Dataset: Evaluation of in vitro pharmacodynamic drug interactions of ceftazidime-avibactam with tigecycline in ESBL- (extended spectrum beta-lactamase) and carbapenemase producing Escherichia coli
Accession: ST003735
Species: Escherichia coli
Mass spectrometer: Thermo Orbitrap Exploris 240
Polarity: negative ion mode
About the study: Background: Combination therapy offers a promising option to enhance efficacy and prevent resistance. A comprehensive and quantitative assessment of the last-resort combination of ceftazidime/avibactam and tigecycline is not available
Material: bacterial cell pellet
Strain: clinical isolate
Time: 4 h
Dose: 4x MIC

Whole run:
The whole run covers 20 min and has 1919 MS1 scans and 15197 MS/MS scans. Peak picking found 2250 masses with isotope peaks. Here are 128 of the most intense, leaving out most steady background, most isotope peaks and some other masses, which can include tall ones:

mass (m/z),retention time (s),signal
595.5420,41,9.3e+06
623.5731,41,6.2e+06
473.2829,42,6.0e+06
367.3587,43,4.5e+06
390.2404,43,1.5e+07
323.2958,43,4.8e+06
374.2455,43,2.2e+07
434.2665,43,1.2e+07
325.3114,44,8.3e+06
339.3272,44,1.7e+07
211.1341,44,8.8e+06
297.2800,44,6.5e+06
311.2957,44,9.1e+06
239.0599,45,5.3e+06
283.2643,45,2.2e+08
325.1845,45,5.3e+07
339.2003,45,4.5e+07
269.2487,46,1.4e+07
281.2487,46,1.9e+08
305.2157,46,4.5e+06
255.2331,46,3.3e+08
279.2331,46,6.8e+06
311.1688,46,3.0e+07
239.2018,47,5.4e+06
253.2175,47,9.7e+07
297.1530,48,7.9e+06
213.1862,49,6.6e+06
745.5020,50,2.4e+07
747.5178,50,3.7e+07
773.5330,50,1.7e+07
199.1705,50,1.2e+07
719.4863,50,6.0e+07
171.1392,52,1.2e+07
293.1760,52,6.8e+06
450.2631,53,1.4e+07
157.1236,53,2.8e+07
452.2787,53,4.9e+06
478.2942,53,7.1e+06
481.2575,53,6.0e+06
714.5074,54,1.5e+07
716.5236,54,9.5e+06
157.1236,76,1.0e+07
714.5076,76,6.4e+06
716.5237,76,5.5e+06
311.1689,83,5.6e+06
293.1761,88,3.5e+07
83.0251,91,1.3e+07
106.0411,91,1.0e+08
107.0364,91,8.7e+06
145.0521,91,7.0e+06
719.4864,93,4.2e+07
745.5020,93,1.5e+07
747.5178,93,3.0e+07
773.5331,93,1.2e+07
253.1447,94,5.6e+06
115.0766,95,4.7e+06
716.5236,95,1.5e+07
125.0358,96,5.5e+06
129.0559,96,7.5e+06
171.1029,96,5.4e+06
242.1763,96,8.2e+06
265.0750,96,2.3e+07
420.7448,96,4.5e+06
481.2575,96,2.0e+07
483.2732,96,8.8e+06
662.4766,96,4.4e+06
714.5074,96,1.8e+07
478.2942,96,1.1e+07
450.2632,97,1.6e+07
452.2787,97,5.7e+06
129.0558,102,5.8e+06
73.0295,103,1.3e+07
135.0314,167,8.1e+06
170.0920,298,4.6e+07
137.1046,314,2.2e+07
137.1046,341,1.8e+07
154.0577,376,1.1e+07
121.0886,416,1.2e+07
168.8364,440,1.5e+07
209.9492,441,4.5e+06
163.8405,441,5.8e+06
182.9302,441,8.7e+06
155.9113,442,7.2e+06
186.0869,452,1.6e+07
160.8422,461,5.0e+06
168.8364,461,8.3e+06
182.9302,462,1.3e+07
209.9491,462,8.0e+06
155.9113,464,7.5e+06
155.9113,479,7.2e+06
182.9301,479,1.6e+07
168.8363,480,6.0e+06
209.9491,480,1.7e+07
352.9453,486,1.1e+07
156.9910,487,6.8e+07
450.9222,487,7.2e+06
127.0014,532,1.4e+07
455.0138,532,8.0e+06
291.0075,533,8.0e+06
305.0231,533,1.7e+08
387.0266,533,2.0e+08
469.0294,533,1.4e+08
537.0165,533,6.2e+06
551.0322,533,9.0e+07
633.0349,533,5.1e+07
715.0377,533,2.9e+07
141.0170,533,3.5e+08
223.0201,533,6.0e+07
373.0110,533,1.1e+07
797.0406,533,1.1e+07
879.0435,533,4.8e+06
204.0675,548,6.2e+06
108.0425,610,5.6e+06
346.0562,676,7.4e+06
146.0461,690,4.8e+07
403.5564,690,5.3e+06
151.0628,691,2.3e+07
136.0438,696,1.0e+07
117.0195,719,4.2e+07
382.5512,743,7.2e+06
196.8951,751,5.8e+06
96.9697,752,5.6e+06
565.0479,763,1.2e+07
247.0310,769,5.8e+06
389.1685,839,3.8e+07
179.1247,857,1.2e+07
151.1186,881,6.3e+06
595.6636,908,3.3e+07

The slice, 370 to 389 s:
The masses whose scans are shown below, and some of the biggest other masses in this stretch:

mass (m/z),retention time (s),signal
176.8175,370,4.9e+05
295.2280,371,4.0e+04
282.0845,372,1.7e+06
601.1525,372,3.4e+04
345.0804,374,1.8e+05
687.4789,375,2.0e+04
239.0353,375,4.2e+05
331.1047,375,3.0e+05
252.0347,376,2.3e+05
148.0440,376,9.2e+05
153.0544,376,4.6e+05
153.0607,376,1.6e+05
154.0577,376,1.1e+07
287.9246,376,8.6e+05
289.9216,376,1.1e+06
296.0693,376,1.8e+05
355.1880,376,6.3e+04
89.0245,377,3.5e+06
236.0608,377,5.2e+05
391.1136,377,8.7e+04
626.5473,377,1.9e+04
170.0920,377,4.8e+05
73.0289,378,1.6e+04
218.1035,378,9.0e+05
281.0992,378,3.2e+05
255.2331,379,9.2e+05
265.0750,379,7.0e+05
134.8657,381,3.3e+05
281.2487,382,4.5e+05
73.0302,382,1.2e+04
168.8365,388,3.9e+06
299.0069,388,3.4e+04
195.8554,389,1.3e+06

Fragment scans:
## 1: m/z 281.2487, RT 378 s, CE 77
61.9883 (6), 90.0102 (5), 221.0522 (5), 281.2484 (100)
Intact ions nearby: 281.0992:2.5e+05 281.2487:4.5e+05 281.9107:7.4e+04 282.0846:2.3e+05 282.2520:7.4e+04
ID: Ion formula C18H33O2-; adduct and structure open.

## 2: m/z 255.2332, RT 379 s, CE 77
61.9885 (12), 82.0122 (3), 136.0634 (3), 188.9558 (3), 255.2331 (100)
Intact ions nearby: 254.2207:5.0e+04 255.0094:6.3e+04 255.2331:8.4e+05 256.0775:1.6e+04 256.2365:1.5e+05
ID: Ion formula C16H31O2-; adduct and structure open.

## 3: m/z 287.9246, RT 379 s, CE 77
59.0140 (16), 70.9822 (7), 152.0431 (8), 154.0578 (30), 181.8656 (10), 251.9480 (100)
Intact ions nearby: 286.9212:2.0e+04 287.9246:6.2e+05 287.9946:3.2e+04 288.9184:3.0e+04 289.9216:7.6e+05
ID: Losses from the precursor: HCl to 251.9480. No formula scored well. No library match.

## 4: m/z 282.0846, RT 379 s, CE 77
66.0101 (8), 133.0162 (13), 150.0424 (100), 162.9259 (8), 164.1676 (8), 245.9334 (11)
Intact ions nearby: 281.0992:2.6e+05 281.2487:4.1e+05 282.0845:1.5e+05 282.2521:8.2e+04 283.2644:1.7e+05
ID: Likely Guanosine, Nc1nc2c(ncn2C2OC(CO)C(O)C2O)c(=O)[nH]1 (C10H13N5O5, [M-H]-). Confidence 0.81. Likely class: Purine nucleosides. The spectrum may be mixed.
Structure candidates for C10H13N5O5 [M-H]-, most likely first: Guanosine, Nc1nc2c(ncn2C2OC(CO)C(O)C2O)c(=O)[nH]1 (0.81); none of these (0.19)
Peak assignments: 150.0424: C5H4N5O- from *n1cnc2c(=O)[nH]c(N)nc21

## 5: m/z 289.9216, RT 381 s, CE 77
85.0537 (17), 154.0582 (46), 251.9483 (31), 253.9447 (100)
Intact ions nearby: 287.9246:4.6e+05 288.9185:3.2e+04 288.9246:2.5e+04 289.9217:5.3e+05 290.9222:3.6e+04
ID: Reads as inorganic or metal-containing ion. Confidence 0.80.

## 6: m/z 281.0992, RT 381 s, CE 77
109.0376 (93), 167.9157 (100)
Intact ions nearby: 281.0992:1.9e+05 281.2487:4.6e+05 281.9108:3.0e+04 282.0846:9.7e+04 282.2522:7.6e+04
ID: Best ion formula, uncertain: C9H17N2O8-. This scan alone may not settle the call. The spectrum may be mixed.

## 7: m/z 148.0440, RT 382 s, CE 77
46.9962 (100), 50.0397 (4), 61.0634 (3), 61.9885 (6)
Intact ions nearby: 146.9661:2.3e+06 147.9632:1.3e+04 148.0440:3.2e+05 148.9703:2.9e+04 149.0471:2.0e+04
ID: [M-H]- of C5H11NO2S; best candidate, uncertain: Methionine, CSCCC(N)C(=O)O. Confidence 0.60.
Structure candidates for C5H11NO2S [M-H]-, most likely first: Methionine, CSCCC(N)C(=O)O (0.60); none of these (0.40)
Peak assignments: 46.9962: CH3S- loss of C4H7NO2

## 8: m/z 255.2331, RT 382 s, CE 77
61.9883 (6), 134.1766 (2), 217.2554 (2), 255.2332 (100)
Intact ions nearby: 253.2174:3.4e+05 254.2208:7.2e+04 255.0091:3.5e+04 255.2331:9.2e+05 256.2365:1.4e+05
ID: Ion formula C16H31O2-; adduct and structure open.

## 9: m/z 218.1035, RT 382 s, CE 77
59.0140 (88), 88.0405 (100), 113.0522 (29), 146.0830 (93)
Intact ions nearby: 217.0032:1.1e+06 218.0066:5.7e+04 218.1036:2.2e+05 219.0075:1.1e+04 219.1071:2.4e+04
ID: Likely pantothenic acid, CC(C)(CO)C(O)C(=O)NCCC(=O)O (C9H17NO5, [M-H]-). Confidence 0.88.
Structure candidates for C9H17NO5 [M-H]-, most likely first: pantothenic acid, CC(C)(CO)C(O)C(=O)NCCC(=O)O (0.88); none of these (0.12)
Peak assignments: 146.0830: C6H12NO3- from *NC(=O)C(O)C(C)(C)CO; 88.0405: C3H6NO2- loss of C6H10O3; 59.0140: C2H3O2- acetate or sugar cross-ring ion

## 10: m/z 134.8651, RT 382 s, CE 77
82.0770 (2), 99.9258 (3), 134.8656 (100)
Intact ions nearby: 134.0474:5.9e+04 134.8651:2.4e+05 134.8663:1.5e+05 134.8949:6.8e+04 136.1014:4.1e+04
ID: Reads as inorganic or metal-containing ion. This scan alone may not settle the call. Confidence 0.78. The spectrum may be mixed.

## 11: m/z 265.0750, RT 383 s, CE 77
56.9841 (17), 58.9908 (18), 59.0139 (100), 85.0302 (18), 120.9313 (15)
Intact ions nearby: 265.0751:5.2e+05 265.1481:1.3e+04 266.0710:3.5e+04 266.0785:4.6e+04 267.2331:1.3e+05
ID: Best ion formula, uncertain: C10H17O6S-. Confidence 0.52.
Peak assignments: 85.0302: C4H5O2- loss of C6H12O4S; 59.0139: C2H3O2-

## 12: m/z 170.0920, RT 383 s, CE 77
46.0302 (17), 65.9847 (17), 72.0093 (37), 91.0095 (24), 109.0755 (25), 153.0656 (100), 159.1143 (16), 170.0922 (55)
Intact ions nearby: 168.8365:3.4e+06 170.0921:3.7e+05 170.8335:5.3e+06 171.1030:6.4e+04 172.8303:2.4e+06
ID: Losses from the precursor: NH3 to 153.0656. No formula scored well. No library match.

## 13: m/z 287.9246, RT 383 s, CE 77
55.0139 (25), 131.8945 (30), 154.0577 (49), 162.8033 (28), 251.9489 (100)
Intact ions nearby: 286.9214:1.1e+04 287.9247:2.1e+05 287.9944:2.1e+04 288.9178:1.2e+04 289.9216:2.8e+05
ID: Reads as inorganic or metal-containing ion. Confidence 0.65.

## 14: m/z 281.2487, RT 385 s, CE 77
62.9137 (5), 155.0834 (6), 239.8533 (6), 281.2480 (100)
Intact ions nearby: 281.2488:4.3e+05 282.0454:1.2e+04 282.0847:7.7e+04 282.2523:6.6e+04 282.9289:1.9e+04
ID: Ion formula C18H33O2-; adduct and structure open.

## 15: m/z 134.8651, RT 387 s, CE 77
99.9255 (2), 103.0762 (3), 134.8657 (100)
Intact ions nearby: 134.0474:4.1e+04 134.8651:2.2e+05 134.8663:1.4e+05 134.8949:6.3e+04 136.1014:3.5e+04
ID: Reads as inorganic or metal-containing ion. This scan alone may not settle the call. Confidence 0.78. The spectrum may be mixed.

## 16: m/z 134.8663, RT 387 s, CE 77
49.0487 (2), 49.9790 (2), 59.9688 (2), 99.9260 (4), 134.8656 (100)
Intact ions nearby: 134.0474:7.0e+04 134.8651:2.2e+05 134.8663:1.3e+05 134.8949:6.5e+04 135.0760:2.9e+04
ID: Reads as inorganic or metal-containing ion. Confidence 0.65. The spectrum may be mixed.

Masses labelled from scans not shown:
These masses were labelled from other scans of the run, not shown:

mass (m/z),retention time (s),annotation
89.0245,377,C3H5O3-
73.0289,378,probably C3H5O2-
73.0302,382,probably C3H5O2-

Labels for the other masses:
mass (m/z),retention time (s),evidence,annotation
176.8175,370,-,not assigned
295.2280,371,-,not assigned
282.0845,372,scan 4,"likely Guanosine, C10H13N5O5 [M-H]- (the spectrum may be mixed)"
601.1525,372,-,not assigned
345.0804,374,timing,probably [M+NO3]- of the molecule that gives 282.0845 (likely Guanosine)
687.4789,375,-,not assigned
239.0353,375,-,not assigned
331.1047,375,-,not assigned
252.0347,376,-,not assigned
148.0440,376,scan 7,"tentatively Methionine, C5H11NO2S [M-H]-"
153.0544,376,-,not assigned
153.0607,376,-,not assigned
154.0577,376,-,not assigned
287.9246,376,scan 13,probably an inorganic or metal-containing ion
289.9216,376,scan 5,probably an inorganic or metal-containing ion
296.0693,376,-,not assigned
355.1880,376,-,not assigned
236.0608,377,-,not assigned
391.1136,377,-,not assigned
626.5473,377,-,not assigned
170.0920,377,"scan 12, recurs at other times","not assigned (perhaps background, or a peak's tail)"
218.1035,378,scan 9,"likely pantothenic acid, C9H17NO5 [M-H]-"
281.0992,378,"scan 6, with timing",probably [M+NO3]- of the molecule that gives 218.1035 (likely pantothenic acid)
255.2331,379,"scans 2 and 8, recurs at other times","probably C16H31O2- (perhaps background, or a peak's tail)"
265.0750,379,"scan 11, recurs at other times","tentatively C10H17O6S- (perhaps background, or a peak's tail)"
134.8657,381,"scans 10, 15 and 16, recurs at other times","probably an inorganic or metal-containing ion (perhaps background, or a peak's tail)"
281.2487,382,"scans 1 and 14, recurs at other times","probably C18H33O2- (perhaps background, or a peak's tail)"
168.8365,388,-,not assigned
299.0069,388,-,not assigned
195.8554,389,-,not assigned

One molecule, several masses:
- At 372 s, 2 masses probably come from one molecule, likely Guanosine (C10H13N5O5): 282.0845 [M-H]- and 345.0804 [M+NO3]-.
- At 378 s, 2 masses probably come from one molecule, likely pantothenic acid (C9H17NO5): 218.1035 [M-H]- and 281.0992 [M+NO3]-.